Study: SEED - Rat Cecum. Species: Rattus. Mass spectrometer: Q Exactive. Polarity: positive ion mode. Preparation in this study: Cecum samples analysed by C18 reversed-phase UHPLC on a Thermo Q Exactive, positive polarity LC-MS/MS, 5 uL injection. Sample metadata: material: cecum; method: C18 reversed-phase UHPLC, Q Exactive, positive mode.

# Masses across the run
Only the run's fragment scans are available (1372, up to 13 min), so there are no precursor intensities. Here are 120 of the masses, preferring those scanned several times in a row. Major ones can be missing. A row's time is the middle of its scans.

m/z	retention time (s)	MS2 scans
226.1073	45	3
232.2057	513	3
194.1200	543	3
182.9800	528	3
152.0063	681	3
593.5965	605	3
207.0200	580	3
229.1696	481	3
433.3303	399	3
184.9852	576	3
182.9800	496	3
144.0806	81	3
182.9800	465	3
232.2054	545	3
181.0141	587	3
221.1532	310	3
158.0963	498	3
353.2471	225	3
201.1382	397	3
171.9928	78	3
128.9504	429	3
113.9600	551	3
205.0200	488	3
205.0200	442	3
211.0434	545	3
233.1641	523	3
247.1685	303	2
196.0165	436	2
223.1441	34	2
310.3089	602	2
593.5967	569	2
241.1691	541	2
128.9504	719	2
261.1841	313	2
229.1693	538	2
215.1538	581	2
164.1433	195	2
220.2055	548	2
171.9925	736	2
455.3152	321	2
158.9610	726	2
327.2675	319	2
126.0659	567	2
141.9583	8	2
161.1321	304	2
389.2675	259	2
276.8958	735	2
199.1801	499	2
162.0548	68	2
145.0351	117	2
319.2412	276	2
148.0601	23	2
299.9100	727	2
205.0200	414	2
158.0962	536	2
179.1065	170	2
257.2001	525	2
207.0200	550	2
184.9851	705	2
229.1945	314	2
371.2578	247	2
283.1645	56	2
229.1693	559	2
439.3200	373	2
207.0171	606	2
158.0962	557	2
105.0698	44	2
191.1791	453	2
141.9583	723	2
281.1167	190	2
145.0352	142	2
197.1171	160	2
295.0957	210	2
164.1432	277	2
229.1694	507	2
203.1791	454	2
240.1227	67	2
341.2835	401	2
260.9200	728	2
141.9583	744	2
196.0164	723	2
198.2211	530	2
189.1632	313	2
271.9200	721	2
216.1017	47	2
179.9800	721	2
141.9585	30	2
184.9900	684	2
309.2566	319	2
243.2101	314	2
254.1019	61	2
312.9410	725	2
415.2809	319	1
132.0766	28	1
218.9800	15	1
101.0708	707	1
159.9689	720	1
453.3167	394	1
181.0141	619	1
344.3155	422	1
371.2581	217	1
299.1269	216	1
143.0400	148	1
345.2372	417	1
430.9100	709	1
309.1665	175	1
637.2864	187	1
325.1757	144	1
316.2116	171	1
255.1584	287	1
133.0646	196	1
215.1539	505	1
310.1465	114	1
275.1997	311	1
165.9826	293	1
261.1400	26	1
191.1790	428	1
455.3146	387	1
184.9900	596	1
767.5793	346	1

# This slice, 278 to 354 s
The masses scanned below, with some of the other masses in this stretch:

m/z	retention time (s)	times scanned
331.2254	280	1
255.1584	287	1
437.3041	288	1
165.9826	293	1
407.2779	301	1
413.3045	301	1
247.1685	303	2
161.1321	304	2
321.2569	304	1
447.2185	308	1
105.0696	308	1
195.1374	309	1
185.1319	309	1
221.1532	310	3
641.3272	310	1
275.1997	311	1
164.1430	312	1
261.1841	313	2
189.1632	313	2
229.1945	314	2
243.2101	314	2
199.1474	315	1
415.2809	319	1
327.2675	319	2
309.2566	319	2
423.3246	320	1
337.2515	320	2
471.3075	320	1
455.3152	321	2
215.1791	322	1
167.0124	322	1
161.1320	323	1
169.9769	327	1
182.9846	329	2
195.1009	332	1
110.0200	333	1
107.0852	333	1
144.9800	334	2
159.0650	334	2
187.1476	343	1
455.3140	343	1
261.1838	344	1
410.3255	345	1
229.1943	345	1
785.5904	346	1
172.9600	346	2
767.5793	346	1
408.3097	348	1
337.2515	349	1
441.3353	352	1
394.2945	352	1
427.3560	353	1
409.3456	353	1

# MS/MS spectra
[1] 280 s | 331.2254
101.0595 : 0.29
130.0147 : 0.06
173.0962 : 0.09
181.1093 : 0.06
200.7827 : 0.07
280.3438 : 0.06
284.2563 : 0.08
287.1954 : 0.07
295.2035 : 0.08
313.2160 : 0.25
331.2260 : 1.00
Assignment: Ion C21H31O3+, likely [M+H]+ of C21H30O3; structure open.
Structure candidates, most likely first: 6beta-hydroxyprogesterone, CC(=O)C1CCC2C3CC(O)C4=CC(=O)CCC4(C)C3CCC12C as [M+H]+ 41% | Alfadolone, CC12CC(=O)C3C(CCC4CC(O)CCC43C)C1CCC2C(=O)CO as [M+H-H2O]+ 7% | CC(=O)C1(O)CCC2C3CCC4CC(O)CCC4(C)C3C(=O)CC21C as [M+H-H2O]+ 5% | other 47%
Annotated peaks: 101.0595 = C5H9O2+ | 173.0962 = C12H13O+ (C9H18O2 lost) | 313.2160 = C21H29O2+ (H2O lost) | 331.2260 = C21H31O3+ (precursor)

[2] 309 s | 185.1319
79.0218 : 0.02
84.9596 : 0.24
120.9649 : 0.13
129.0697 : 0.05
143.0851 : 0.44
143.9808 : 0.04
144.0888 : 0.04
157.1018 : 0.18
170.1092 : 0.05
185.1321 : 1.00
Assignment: Ion formula C14H17+; adduct and structure open. This scan alone may not settle the call.
Annotated peaks: 129.0697 = C10H9+ (C4H8 lost) | 143.0851 = C11H11+ (C3H6 lost) | 157.1018 = C12H13+ (C2H4 lost) | 170.1092 = C13H14+• | 185.1321 = C14H17+ (precursor)

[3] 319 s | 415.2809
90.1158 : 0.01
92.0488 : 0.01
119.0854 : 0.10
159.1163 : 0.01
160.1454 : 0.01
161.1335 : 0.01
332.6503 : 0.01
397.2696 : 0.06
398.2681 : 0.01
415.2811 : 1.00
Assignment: [M+Na]+ of C24H40O4; a weak lead is Deoxycholic acid, CC(CCC(=O)O)C1CCC2C3CCC4CC(O)CCC4(C)C3CC(O)C12C or something close to it. This scan alone may not settle the call.
Structure candidates for C24H40O4 [M+Na]+, most likely first: 3-keto Petromyzonol, CC(CCCO)C1CCC2C3C(O)CC4CC(=O)CCC4(C)C3CC(O)C12C 10% | Deoxycholic acid, CC(CCC(=O)O)C1CCC2C3CCC4CC(O)CCC4(C)C3CC(O)C12C 10% | CC(CCC(=O)O)C1CCC2C3CCC4CC(O)CCC4(C)C3C(O)CC12C 5% | CC(CCC(=O)O)C1CCC2C3CCC4(O)CC(O)CCC4(C)C3CCC12C 5% | COC(=O)CC(C)C1CCC2C3C(O)CC4CC(O)CCC4(C)C3CCC12C 4% | other 66%
Annotated peaks: 119.0854 = C9H11+ | 159.1163 = C12H15+ | 397.2696 = C24H38NaO3+ (H2O lost) | 415.2811 = C24H40NaO4+ (precursor)

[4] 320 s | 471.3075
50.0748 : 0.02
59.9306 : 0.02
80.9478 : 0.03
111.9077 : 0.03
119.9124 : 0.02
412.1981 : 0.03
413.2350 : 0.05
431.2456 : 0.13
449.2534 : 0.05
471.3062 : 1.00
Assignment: Tentative composition C27H44NaO5+. This scan alone may not settle the call.

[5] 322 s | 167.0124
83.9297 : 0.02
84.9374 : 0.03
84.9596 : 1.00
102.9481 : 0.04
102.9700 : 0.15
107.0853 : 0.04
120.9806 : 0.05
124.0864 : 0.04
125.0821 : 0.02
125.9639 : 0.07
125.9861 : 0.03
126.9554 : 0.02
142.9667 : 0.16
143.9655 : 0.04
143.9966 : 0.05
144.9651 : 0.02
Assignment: Reads as inorganic or metal-containing ion.

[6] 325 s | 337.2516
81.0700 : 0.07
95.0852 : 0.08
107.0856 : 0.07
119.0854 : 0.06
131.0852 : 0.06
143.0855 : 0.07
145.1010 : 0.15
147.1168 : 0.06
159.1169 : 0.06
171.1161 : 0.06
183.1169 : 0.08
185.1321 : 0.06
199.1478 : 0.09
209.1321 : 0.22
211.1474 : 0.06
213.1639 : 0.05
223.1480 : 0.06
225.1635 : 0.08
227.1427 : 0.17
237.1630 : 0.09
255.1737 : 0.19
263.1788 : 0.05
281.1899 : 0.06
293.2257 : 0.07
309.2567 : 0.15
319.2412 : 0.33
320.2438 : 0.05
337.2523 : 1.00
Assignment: Tentative composition C24H33O+. This scan alone may not settle the call.
Annotated peaks: 81.0700 = C6H9+ | 95.0852 = C7H11+ | 107.0856 = C8H11+ | 119.0854 = C9H11+ | 131.0852 = C10H11+ | 143.0855 = C11H11+ (C13H22O lost) | 145.1010 = C11H13+ (C13H20O lost) | 147.1168 = C11H15+ (C13H18O lost) | 159.1169 = C12H15+ (C12H18O lost) | 171.1161 = C13H15+ (C11H18O lost) | 183.1169 = C14H15+ (C10H18O lost) | 185.1321 = C14H17+ (C10H16O lost) | 199.1478 = C15H19+ (C9H14O lost) | 209.1321 = C16H17+ (C8H16O lost) | 211.1474 = C16H19+ (C8H14O lost) | 213.1639 = C16H21+ (C8H12O lost) | 223.1480 = C17H19+ (C7H14O lost) | 225.1635 = C17H21+ (C7H12O lost) | 227.1427 = C16H19O+ (C8H14 lost) | 237.1630 = C18H21+ (C6H12O lost) | 255.1737 = C18H23O+ (C6H10 lost) | 263.1788 = C20H23+ (C4H10O lost) | 281.1899 = C20H25O+ (C4H8 lost) | 293.2257 = C22H29+ (C2H4O lost) | 309.2567 = C23H33+ (CO lost) | 319.2412 = C24H31+ (H2O lost) | 337.2523 = C24H33O+ (precursor)

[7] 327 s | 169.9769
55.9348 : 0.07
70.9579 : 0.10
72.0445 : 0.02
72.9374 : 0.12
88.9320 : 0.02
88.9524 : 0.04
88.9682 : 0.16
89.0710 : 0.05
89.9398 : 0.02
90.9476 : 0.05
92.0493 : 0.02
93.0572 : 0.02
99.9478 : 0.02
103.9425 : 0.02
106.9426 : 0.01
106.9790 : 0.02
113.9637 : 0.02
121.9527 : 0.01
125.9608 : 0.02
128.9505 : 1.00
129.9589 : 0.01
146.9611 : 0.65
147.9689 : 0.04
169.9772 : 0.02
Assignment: Reads as inorganic or metal-containing ion.

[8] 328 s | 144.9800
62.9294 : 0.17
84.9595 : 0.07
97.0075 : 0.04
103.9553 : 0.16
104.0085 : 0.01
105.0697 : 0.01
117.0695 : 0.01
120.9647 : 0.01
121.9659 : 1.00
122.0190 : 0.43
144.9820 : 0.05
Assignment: Reads as inorganic or metal-containing ion.

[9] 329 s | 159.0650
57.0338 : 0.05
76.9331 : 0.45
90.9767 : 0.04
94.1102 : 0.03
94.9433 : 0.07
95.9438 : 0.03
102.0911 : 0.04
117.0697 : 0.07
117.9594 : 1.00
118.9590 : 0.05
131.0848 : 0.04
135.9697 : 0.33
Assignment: Reads as inorganic or metal-containing ion.

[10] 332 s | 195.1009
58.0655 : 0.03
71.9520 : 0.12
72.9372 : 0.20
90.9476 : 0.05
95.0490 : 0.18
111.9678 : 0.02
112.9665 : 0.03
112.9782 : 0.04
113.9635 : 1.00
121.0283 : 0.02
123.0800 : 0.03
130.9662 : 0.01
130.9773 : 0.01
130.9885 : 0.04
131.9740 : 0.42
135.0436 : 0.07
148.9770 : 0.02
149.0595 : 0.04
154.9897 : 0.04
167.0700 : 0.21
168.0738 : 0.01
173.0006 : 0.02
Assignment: Ion C11H15O3+, likely [M+H]+ of C11H14O3; structure open. Much of the strong signal is not assigned to this ion.

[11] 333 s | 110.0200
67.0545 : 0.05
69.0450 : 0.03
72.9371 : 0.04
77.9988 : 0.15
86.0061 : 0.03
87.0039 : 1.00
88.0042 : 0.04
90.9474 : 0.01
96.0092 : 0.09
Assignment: Reads as inorganic or metal-containing ion. This scan alone may not settle the call.

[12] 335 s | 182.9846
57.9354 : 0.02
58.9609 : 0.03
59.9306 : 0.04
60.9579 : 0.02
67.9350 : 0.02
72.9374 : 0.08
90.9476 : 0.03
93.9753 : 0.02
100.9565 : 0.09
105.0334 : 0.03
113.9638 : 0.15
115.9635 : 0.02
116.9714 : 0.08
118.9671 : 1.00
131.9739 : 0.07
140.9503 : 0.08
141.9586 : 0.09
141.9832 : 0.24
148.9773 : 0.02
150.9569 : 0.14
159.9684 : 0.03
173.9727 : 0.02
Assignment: Reads as inorganic or metal-containing ion.

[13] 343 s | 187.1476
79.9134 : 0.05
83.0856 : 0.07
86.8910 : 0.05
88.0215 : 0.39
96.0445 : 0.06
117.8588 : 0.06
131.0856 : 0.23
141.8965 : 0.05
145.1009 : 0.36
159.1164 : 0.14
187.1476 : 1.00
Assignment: Ion formula C14H19+; adduct and structure open.
Annotated peaks: 83.0856 = C6H11+ (C8H8 lost) | 131.0856 = C10H11+ (C4H8 lost) | 145.1009 = C11H13+ (C3H6 lost) | 159.1164 = C12H15+ (C2H4 lost) | 187.1476 = C14H19+ (precursor)

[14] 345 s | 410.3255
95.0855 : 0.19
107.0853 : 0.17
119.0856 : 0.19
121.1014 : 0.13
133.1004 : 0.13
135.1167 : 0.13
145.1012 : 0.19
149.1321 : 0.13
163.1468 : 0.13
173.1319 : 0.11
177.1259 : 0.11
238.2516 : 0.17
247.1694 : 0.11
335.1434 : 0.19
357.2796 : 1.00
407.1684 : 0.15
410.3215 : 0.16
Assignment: Ion C24H44NO4+, likely [M+NH4]+ of C24H40O4; structure open.
Structure candidates for C24H40O4 [M+NH4]+, most likely first: CC(CCC(=O)O)C1CCC2C3CCC4CC(O)CCC4(C)C3C(O)CC12C 15% | ChenoDeoxyCholic acid, CC(CCC(=O)O)C1CCC2C3C(O)CC4CC(O)CCC4(C)C3CCC12C 12% | Hyodeoxycholic acid, CC(CCC(=O)O)C1CCC2C3CC(O)C4CC(O)CCC4(C)C3CCC12C 11% | 11beta,12beta-Dihydroxy-5beta-cholan-24-oic Acid, CC(CCC(=O)O)C1CCC2C3CCC4CCCCC4(C)C3C(O)C(O)C12C 9% | Deoxycholic acid, CC(CCC(=O)O)C1CCC2C3CCC4CC(O)CCC4(C)C3CC(O)C12C 7% | other 46%
Annotated peaks: 95.0855 = C7H11+ | 107.0853 = C8H11+ | 119.0856 = C9H11+ | 121.1014 = C9H13+ | 133.1004 = C10H13+ | 135.1167 = C10H15+ | 145.1012 = C11H13+ | 149.1321 = C11H17+ | 173.1319 = C13H17+ | 238.2516 = C16H32N+ (C8H12O4 lost) | 357.2796 = C24H37O2+ (2 H2O + NH3 lost) | 410.3215 = C24H44NO4+ (precursor)

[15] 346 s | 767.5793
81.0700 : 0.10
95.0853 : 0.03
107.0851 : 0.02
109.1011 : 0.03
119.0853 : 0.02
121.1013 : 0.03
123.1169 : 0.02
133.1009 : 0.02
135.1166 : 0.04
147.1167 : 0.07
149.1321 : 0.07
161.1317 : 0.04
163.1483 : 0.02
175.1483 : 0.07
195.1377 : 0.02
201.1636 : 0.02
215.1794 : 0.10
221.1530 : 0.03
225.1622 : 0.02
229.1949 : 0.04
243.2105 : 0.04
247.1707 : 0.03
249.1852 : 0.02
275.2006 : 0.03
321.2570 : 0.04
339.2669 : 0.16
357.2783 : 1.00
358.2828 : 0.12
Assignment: [M+H]+ of C48H78O7; a weak lead is CC(CCC(=O)OC1CCC2(C)C(CCC3C2CC(O)C2(C)C(C(C)CCC(=O)O)CCC32)C1)C1CCC2C3CCC4CC(O)CCC4(C)C3CC(O)C12C or something close to it. Class: Steroids and steroid derivatives.
Annotated peaks: 81.0700 = C6H9+ | 147.1167 = C11H15+ | 149.1321 = C11H17+ | 161.1317 = C12H17+ | 175.1483 = C13H19+ | 215.1794 = C16H23+ | 229.1949 = C17H25+ | 339.2669 = C24H35O+ | 357.2783 = C24H37O2+

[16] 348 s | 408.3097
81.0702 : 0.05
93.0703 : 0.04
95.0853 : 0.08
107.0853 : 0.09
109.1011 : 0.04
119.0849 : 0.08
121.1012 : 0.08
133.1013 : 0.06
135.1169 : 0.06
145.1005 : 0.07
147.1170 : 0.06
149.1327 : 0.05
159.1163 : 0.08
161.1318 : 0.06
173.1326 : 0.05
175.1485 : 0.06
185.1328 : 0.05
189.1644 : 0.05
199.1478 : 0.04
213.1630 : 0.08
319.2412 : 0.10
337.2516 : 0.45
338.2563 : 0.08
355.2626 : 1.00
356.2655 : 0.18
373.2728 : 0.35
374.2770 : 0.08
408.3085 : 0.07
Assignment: [M+NH4]+ of C24H38O4; a weak lead is 7alpha-hydroxy-3-oxo-5beta-cholan-24-oate, CC(CCC(=O)O)C1CCC2C3C(O)CC4CC(=O)CCC4(C)C3CCC12C or something close to it.
Annotated peaks: 81.0702 = C6H9+ | 93.0703 = C7H9+ | 95.0853 = C7H11+ | 107.0853 = C8H11+ | 109.1011 = C8H13+ | 119.0849 = C9H11+ | 121.1012 = C9H13+ | 133.1013 = C10H13+ | 135.1169 = C10H15+ | 145.1005 = C11H13+ | 147.1170 = C11H15+ | 149.1327 = C11H17+ | 159.1163 = C12H15+ | 161.1318 = C12H17+ | 173.1326 = C13H17+ | 175.1485 = C13H19+ | 185.1328 = C14H17+ | 189.1644 = C14H21+ | 199.1478 = C15H19+ | 213.1630 = C16H21+ | 319.2412 = C24H31+ | 337.2516 = C24H33O+ | 355.2626 = C24H35O2+ (2 H2O + NH3 lost) | 373.2728 = C24H37O3+ (H2O + NH3 lost) | 408.3085 = C24H42NO4+ (precursor)

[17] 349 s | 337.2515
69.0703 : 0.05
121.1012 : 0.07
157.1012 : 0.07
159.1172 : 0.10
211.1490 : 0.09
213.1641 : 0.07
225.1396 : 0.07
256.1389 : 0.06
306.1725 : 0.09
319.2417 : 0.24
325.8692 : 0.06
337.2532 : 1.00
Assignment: Ion formula C24H33O+; adduct and structure open. This scan alone may not settle the call.
Structure candidates for C24H36O3 [M+H-2H2O]+, most likely first: CC(CCC=O)C1CCC2C3CCC4CC(O)CCC4(C)C3=CC(=O)C12C 8% | CC(CCC=O)C1CCC2C3C(=O)CC4CC(=O)CCC4(C)C3CCC12C 3% | other 89%
Annotated peaks: 69.0703 = C5H9+ | 121.1012 = C9H13+ | 157.1012 = C12H13+ (C12H20O lost) | 159.1172 = C12H15+ (C12H18O lost) | 213.1641 = C16H21+ (C8H12O lost) | 319.2417 = C24H31+ (H2O lost) | 337.2532 = C24H33O+ (precursor)

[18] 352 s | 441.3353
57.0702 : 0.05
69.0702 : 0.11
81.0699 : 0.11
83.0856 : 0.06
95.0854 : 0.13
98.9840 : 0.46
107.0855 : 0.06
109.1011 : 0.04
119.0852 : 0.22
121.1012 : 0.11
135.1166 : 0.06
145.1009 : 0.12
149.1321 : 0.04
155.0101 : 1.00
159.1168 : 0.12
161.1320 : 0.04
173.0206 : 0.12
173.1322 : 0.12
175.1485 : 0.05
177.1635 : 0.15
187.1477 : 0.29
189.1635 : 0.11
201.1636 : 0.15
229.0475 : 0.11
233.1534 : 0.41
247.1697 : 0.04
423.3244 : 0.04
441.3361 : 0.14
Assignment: Tentative composition C29H45O3+.
Annotated peaks: 57.0702 = C4H9+ | 69.0702 = C5H9+ | 81.0699 = C6H9+ | 83.0856 = C6H11+ | 95.0854 = C7H11+ | 107.0855 = C8H11+ | 109.1011 = C8H13+ | 119.0852 = C9H11+ | 121.1012 = C9H13+ | 135.1166 = C10H15+ | 145.1009 = C11H13+ | 149.1321 = C11H17+ | 159.1168 = C12H15+ | 161.1320 = C12H17+ | 173.1322 = C13H17+ | 175.1485 = C13H19+ | 177.1635 = C13H21+ | 187.1477 = C14H19+ | 189.1635 = C14H21+ | 201.1636 = C15H21+ | 233.1534 = C15H21O2+ | 247.1697 = C16H23O2+ (C13H22O lost) | 423.3244 = C29H43O2+ (H2O lost) | 441.3361 = C29H45O3+ (precursor)

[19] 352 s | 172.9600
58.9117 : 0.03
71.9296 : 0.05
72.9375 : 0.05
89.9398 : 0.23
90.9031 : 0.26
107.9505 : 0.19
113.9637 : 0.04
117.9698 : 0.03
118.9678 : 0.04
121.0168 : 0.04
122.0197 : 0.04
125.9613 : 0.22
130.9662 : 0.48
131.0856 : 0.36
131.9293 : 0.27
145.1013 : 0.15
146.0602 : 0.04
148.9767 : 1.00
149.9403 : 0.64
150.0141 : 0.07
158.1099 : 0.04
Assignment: Reads as inorganic or metal-containing ion.

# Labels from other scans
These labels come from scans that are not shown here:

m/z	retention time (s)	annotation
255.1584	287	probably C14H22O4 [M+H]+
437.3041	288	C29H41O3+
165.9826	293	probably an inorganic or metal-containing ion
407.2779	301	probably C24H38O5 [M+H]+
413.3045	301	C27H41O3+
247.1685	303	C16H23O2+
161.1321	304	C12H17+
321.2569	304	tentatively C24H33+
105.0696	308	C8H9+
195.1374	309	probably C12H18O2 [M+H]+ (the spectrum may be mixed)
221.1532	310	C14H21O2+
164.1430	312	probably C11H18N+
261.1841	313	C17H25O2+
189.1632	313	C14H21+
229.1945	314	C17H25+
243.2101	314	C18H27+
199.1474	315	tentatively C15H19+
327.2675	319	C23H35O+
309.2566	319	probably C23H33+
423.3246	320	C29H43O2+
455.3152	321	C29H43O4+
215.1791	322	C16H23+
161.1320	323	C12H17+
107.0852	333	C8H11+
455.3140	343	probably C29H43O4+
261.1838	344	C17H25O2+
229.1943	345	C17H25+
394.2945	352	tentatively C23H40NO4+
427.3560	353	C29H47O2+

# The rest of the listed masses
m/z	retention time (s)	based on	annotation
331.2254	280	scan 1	probably C21H30O3 [M+H]+
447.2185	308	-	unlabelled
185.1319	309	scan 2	probably C14H17+
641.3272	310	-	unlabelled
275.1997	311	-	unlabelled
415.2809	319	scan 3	tentatively Deoxycholic acid or an isomer, C24H40O4 [M+Na]+
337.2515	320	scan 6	tentatively C24H33O+
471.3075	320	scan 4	tentatively C27H44NaO5+
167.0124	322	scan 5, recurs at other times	probably an inorganic or metal-containing ion (perhaps background, or a peak's tail)
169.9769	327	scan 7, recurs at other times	probably an inorganic or metal-containing ion (perhaps background, or a peak's tail)
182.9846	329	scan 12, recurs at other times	probably an inorganic or metal-containing ion (perhaps background, or a peak's tail)
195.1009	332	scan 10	probably C11H14O3 [M+H]+ (the spectrum may be mixed)
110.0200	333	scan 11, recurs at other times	probably an inorganic or metal-containing ion (perhaps background, or a peak's tail)
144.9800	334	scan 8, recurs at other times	probably an inorganic or metal-containing ion (perhaps background, or a peak's tail)
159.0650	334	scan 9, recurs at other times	probably an inorganic or metal-containing ion (perhaps background, or a peak's tail)
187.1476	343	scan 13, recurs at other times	C14H19+ (perhaps background, or a peak's tail)
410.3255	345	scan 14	probably C24H40O4 [M+NH4]+
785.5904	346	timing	probably [2M+H]+ of the molecule that gives 410.3255 (C24H40O4)
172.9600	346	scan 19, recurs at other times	probably an inorganic or metal-containing ion (perhaps background, or a peak's tail)
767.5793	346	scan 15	tentatively CC(CCC(=O)OC1CCC2(C)C(CCC3C2CC(O)C2(C)C(C(C)CCC(=O)O)CCC32)C1)C1CCC2C3CCC4CC(O)CCC4(C)C3CC(O)C12C or an isomer, C48H78O7 [M+H]+
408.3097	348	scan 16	tentatively 7alpha-hydroxy-3-oxo-5beta-cholan-24-oate or an isomer, C24H38O4 [M+NH4]+
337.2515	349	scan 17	probably C24H33O+
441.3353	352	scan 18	tentatively C29H45O3+
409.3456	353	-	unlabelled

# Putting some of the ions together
- At 345 s, 2 masses probably come from one molecule, C24H40O4: 410.3255 [M+NH4]+ and 785.5904 [2M+H]+.